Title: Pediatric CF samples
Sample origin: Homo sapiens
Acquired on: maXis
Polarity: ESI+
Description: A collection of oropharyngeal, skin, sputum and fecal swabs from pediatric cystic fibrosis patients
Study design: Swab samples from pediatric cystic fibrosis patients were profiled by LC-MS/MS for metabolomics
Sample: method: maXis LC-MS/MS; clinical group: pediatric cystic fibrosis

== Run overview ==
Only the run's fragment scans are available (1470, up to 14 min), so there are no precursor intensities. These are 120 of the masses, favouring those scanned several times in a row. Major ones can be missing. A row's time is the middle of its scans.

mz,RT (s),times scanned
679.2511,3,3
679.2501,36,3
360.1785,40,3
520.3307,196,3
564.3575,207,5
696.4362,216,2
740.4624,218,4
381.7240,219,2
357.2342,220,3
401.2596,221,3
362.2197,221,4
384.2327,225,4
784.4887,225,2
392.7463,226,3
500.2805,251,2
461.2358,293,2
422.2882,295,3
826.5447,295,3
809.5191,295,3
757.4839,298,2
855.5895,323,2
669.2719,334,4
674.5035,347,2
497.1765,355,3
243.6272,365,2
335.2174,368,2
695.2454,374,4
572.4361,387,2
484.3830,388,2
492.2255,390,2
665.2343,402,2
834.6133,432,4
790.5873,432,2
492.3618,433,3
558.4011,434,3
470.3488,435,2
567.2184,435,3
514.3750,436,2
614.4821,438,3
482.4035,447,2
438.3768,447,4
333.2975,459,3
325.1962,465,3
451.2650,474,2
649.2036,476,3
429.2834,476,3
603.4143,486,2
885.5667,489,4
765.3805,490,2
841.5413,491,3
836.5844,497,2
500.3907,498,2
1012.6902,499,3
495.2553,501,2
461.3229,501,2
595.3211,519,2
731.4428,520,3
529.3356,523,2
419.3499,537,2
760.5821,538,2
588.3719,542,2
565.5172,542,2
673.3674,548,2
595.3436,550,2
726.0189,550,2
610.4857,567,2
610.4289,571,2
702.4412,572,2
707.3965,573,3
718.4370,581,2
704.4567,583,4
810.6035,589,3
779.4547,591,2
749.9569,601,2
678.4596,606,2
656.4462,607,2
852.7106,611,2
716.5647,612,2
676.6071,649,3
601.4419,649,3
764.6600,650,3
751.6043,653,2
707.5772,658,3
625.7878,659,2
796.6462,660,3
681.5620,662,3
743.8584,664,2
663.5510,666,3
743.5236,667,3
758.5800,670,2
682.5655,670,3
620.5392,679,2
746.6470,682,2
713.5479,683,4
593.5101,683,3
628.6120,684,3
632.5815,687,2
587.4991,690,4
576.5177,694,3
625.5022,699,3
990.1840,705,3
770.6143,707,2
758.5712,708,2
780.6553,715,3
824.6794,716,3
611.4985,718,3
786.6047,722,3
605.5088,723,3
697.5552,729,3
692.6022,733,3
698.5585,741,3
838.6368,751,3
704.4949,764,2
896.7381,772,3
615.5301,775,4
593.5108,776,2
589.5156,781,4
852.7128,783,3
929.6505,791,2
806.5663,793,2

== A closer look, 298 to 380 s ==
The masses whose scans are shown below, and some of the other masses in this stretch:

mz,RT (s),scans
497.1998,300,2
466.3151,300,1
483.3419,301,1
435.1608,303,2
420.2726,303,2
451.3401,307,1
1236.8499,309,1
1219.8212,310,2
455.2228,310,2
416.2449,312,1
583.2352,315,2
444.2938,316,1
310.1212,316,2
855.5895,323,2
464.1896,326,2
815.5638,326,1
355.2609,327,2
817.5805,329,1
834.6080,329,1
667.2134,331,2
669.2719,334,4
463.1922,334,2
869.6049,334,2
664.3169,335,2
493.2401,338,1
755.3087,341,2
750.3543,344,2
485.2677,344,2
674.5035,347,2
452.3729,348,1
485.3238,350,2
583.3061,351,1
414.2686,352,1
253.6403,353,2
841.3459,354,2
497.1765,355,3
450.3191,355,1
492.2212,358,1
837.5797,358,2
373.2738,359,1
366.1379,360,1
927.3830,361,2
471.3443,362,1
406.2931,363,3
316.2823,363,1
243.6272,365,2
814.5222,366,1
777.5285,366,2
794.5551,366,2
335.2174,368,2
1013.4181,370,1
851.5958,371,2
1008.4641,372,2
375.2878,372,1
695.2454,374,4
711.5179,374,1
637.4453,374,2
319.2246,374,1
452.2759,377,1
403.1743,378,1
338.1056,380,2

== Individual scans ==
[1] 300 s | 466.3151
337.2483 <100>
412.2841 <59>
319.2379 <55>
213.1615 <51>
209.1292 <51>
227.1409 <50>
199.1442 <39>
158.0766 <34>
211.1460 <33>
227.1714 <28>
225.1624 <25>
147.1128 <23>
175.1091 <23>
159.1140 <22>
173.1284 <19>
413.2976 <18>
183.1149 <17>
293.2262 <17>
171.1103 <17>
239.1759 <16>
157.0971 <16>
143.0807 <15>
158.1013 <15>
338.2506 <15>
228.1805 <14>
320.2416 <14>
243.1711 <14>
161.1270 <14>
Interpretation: Ion formula C26H44NO6+; adduct and structure open. Some main peaks are unassigned, so the spectrum may be mixed.

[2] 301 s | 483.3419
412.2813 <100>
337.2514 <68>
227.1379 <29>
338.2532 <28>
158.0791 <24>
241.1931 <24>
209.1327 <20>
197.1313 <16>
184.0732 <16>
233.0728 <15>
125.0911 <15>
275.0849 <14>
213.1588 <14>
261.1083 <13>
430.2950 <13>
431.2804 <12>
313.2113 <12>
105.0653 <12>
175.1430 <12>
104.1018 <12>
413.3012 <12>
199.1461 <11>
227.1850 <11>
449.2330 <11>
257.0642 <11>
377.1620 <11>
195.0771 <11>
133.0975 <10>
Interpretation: [M+NH4]+ of C26H43NO6; probably glycocholic acid, CC(CCC(=O)NCC(=O)O)C1CCC2C3C(O)CC4CC(O)CCC4(C)C3CC(O)C12C or a near isomer. Likely class: Steroids and steroid derivatives.
Structure candidates for C26H43NO6 [M+NH4]+, most likely first: glycocholic acid, CC(CCC(=O)NCC(=O)O)C1CCC2C3C(O)CC4CC(O)CCC4(C)C3CC(O)C12C (0.26); CC(CCC(=O)NCC(=O)O)C1CCC2C3CC(O)C4CC(O)CCC4(C)C3CC(O)C12C (0.09); CC(CCC(=O)NCC(=O)O)C1CCC2C3CC(O)C4C(O)CCCC4(C)C3CC(O)C12C (0.08); CC(CCC(=O)NCOC=O)C1CCC2C3C(O)CC4CC(O)CCC4(C)C3CC(O)C12C (0.07); glycohyocholic acid, CC(CCC(=O)NCC(=O)O)C1CCC2C3C(O)C(O)C4CC(O)CCC4(C)C3CCC12C (0.05); something else (0.45)
Peaks: 105.0653 C3H9N2O2+; 133.0975 C5H13N2O2+; 175.1430 C8H19N2O2+; 197.1313 C15H17+; 209.1327 C16H17+; 213.1588 C11H21N2O2+; 227.1379 C11H19N2O3+; 261.1083 C10H17N2O6+; 313.2113 C16H29N2O4+; 337.2514 C24H33O+; 413.3012 C22H41N2O5+; 430.2950 C26H40NO4+

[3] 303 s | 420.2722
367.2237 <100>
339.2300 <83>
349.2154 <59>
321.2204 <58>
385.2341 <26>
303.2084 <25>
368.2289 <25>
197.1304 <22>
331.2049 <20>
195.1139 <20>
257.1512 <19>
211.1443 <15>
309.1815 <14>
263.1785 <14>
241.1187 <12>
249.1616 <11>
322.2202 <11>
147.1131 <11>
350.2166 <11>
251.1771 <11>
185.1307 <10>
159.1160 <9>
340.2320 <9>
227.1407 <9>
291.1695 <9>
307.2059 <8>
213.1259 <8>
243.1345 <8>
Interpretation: Ion formula C24H38NO5+; adduct and structure open. A better scan would help confirm this.

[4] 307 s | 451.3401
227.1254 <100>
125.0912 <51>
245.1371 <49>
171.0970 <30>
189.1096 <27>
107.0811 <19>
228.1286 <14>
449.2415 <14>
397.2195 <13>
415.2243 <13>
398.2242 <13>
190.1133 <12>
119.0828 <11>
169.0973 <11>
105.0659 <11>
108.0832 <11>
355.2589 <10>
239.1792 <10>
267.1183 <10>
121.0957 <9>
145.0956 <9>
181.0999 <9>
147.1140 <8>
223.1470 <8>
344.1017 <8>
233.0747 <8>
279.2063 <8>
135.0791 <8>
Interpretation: Small ions: 107.0811 C3H11N2O2+, 105.0659 C3H9N2O2+. No formula scored well. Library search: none.

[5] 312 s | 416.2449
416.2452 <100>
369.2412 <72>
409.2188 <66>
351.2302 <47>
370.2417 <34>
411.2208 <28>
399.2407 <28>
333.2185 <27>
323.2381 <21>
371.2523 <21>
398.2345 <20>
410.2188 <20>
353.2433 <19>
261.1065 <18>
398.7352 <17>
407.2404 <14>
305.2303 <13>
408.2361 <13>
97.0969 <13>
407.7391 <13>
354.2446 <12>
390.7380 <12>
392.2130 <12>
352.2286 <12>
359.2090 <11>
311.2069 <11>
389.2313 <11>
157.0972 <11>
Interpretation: Precursor loses H2O to 398.2345, CH2O2 + H2O to 352.2286. No formula scored well. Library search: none.

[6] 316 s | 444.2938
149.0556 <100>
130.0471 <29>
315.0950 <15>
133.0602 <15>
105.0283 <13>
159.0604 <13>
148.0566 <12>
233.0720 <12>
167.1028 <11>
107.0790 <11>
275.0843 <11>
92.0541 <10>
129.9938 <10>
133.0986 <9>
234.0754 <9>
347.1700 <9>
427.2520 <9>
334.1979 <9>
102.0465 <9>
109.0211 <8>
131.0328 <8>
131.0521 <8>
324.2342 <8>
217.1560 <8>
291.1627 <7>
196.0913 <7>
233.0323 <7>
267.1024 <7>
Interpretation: Best ion formula, uncertain: C23H42NO7+. Some main peaks are unassigned, so the spectrum may be mixed.

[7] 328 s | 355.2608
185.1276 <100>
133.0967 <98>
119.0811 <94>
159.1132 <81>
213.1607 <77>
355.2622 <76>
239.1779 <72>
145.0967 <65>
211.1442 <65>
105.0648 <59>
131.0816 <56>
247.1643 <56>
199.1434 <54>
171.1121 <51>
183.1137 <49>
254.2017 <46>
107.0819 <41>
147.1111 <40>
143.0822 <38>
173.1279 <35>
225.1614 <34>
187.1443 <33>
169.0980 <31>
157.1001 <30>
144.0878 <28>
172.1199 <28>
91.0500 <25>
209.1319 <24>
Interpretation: Small ions: 157.1001 C12H13+, 145.0967 C6H13N2O2+, 133.0967 C5H13N2O2+, 119.0811 C4H11N2O2+, 105.0648 C3H9N2O2+. No formula scored well. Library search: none.

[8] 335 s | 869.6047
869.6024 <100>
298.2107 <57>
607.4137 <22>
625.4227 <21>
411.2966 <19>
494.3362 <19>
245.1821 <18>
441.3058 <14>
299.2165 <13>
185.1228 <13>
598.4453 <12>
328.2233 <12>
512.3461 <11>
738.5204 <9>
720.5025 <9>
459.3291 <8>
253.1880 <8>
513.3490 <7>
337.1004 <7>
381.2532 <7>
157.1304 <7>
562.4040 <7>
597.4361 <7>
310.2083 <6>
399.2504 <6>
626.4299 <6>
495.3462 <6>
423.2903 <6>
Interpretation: Likely formula C43H80N8O10 ([M+H]+, ion C43H81N8O10+). Likely class: Carboxylic acids and derivatives.
Peaks: 245.1821 C8H21N8O+; 253.1880 C10H21N8+; 298.2107 C15H28N3O3+; 310.2083 C11H28N5O5+; 381.2532 C24H33N2O2+; 494.3362 C27H46N2O6+•; 495.3462 C21H47N6O7+; 597.4361 C34H61O8+; 625.4227 C26H57N8O9+; 626.4299 C28H60N5O10+; 869.6024 C43H81N8O10+ (precursor)

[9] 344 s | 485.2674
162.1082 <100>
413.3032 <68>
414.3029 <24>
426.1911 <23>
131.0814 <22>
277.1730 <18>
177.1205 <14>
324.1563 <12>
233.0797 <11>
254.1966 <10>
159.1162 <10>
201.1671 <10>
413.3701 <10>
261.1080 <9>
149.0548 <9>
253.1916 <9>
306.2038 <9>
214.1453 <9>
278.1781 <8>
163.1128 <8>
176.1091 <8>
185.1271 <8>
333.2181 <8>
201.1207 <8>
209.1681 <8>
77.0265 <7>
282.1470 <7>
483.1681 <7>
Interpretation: Small ions: 159.1162 C12H15+, 131.0814 C5H11N2O2+. No formula scored well. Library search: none.

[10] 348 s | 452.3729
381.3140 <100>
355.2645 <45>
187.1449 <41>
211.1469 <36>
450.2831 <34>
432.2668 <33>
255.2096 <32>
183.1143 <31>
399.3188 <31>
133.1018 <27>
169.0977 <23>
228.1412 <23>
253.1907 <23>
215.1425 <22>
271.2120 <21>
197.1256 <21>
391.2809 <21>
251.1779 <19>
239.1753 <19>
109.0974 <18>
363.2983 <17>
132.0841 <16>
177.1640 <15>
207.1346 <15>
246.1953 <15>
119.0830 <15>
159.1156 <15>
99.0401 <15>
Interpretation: Best ion formula, uncertain: C27H50NO4+. Some main peaks are unassigned, so the spectrum may be mixed.

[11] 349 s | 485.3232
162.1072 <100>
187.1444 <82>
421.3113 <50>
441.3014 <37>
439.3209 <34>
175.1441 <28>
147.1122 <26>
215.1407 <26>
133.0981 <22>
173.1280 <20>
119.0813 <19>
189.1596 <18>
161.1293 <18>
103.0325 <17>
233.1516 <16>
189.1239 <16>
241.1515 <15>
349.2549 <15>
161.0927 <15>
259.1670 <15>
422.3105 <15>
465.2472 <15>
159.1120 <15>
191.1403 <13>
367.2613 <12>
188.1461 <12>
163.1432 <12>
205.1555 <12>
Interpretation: Ion formula C30H45O5+; adduct and structure open. A better scan would help confirm this. Some main peaks are unassigned, so the spectrum may be mixed.

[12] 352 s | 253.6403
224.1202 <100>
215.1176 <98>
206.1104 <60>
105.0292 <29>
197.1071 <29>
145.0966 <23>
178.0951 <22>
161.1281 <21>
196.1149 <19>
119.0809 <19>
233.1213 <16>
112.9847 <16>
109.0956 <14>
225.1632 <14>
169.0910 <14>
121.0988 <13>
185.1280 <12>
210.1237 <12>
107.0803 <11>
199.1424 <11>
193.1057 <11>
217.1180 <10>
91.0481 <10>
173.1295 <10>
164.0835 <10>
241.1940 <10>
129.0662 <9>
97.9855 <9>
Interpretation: No formula scored well. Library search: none.

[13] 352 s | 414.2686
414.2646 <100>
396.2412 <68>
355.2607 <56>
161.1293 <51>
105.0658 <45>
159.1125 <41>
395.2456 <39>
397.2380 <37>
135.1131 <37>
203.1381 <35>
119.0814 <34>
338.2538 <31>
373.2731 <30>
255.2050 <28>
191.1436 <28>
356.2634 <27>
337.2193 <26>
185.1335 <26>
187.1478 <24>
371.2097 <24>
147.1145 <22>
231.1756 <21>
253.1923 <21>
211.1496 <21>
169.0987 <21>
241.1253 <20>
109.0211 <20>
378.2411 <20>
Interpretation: Small ions: 159.1125 C7H15N2O2+, 119.0814 C4H11N2O2+, 105.0658 C3H9N2O2+. No formula scored well. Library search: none.

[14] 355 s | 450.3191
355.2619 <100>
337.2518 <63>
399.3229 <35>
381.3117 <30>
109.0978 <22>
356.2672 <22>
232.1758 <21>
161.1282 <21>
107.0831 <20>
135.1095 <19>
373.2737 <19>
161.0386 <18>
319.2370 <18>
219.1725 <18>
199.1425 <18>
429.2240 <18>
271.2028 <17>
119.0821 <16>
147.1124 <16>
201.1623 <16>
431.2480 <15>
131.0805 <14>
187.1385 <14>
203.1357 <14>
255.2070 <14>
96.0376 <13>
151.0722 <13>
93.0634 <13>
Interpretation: Ion formula C26H44NO5+; adduct and structure open. Some main peaks are unassigned, so the spectrum may be mixed.

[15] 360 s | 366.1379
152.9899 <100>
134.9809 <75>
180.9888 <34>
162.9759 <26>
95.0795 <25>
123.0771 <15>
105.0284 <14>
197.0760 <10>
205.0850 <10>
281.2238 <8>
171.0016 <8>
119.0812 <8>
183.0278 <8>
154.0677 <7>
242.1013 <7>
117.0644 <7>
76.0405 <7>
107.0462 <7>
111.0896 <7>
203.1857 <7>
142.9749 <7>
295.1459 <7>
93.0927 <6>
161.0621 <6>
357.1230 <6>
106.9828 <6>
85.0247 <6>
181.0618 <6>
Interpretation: Small ions: 119.0812 C4H11N2O2+. No formula scored well. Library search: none.

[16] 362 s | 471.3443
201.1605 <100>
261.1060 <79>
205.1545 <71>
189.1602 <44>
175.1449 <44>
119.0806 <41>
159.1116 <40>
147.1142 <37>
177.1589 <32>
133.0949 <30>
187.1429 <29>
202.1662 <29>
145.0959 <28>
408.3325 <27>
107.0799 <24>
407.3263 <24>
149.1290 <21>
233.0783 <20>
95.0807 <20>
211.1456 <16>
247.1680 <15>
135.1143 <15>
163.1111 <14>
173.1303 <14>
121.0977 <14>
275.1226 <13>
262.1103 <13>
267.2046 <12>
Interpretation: Ion formula C30H47O4+; adduct and structure open. Some main peaks are unassigned, so the spectrum may be mixed.

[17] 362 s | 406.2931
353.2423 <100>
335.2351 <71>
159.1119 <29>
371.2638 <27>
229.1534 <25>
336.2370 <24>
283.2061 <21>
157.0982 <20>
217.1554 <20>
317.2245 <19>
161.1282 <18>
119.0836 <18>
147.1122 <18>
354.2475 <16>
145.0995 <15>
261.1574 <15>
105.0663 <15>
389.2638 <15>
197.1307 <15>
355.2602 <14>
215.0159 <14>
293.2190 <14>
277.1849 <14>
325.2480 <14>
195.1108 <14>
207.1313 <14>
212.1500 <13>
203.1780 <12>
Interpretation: Likely formula C24H36O4 ([M+NH4]+, ion C24H40NO4+). Some main peaks are unassigned, so the spectrum may be mixed.

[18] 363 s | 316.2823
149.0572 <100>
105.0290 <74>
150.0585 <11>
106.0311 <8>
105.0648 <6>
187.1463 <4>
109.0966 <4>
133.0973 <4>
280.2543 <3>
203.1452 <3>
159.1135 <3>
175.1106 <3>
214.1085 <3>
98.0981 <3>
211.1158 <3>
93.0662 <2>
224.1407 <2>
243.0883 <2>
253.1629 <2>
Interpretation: Best ion formula, uncertain: C18H38NO3+. A better scan would help confirm this. Some main peaks are unassigned, so the spectrum may be mixed.

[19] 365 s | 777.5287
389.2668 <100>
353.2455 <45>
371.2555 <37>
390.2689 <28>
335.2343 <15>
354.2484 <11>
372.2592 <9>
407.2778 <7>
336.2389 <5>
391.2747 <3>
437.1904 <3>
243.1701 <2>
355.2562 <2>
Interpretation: Appears at about the same time as scan 17, and together they fit one molecule, C24H36O4, as [M+NH4]+ there and [2M+H]+ here. The ion is then C48H73O8+.
Peaks: 335.2343 C24H31O+; 353.2455 C24H33O2+; 371.2555 C24H35O3+; 389.2668 C24H37O4+; 407.2778 C24H39O5+

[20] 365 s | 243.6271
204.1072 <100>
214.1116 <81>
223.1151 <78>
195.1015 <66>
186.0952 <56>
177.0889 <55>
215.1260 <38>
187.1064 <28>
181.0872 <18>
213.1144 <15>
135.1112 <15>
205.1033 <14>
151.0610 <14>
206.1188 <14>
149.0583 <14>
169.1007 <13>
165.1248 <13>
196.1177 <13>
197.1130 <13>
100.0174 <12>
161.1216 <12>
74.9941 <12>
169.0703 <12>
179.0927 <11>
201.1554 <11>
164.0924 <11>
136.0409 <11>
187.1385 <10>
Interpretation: No formula scored well. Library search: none.

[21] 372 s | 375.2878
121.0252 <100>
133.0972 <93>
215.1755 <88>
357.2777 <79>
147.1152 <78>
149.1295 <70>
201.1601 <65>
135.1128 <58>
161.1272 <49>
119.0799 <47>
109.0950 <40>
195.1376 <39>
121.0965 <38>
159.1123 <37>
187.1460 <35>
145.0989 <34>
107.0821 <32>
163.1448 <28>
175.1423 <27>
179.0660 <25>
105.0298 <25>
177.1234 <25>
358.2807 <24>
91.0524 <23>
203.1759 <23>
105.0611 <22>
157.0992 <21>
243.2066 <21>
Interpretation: Ion formula C24H39O3+; adduct and structure open. Some main peaks are unassigned, so the spectrum may be mixed.

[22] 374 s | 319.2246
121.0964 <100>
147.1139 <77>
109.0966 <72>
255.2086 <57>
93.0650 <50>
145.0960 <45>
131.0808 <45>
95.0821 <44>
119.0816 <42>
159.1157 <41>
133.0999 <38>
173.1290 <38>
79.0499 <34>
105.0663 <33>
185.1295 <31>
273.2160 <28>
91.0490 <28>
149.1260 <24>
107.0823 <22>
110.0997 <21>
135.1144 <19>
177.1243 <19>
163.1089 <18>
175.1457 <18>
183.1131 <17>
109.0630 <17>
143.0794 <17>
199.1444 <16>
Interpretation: Precursor loses CH2O2 + H2O to 255.2086. Small ions: 159.1157 C12H15+. No formula scored well. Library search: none.

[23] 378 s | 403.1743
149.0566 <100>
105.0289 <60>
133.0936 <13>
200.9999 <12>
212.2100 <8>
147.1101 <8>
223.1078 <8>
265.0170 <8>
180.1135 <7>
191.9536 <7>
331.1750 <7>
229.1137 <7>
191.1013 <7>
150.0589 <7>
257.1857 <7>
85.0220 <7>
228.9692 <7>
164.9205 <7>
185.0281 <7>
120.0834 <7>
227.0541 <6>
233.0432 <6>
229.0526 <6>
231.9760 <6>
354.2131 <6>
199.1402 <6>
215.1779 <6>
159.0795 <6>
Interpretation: Best ion formula, uncertain: C22H27O7+. Another ion of the same compound would help confirm this. Some main peaks are unassigned, so the spectrum may be mixed.

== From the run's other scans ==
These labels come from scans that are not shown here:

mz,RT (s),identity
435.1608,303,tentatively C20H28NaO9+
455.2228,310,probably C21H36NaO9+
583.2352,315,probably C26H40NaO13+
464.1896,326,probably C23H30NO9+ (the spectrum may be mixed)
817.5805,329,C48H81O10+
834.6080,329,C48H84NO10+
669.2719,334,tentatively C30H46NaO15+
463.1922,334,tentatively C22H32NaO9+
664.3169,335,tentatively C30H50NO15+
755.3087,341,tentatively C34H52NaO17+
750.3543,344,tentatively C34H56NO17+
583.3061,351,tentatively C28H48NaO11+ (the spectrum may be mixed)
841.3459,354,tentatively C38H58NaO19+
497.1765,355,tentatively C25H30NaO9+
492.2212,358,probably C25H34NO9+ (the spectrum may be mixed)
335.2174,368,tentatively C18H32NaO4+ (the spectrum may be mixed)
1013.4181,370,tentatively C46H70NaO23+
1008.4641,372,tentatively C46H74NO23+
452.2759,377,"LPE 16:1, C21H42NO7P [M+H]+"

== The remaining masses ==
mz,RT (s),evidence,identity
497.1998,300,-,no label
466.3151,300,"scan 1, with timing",probably [M+H]+ of the molecule that gives 483.3419 (likely glycocholic acid or an isomer)
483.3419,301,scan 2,"likely glycocholic acid or an isomer, C26H43NO6 [M+NH4]+"
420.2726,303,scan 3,probably C24H38NO5+
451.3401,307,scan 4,no label
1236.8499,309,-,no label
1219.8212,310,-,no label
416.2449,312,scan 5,no label
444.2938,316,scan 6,tentatively C23H42NO7+ (the spectrum may be mixed)
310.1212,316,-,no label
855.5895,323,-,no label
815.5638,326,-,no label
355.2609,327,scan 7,no label
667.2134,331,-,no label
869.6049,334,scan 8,probably C43H80N8O10 [M+H]+
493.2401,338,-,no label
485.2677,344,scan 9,no label
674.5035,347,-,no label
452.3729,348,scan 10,tentatively C27H50NO4+ (the spectrum may be mixed)
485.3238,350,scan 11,probably C30H45O5+ (the spectrum may be mixed)
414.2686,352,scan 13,no label
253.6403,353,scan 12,no label
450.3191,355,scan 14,probably C26H44NO5+ (the spectrum may be mixed)
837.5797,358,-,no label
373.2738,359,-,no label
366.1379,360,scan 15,no label
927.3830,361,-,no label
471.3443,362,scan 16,probably C30H47O4+ (the spectrum may be mixed)
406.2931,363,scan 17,probably C24H36O4 [M+NH4]+ (the spectrum may be mixed)
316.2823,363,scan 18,tentatively C18H38NO3+ (the spectrum may be mixed)
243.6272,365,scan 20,no label
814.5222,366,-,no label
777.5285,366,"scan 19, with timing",probably [2M+H]+ of the molecule that gives 406.2931 (C24H36O4)
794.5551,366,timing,probably [2M+NH4]+ of the molecule that gives 406.2931 (C24H36O4)
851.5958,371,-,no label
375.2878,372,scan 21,probably C24H39O3+ (the spectrum may be mixed)
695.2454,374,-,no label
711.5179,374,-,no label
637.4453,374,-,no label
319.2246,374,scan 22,no label
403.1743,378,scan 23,tentatively C22H27O7+ (the spectrum may be mixed)
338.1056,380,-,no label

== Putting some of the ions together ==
- At 301 s, 2 masses probably come from one molecule, likely glycocholic acid or an isomer (C26H43NO6): 483.3419 [M+NH4]+ and 466.3151 [M+H]+.
- At 363 s, 3 masses probably come from one molecule, C24H36O4: 406.2931 [M+NH4]+, 777.5285 [2M+H]+ and 794.5551 [2M+NH4]+.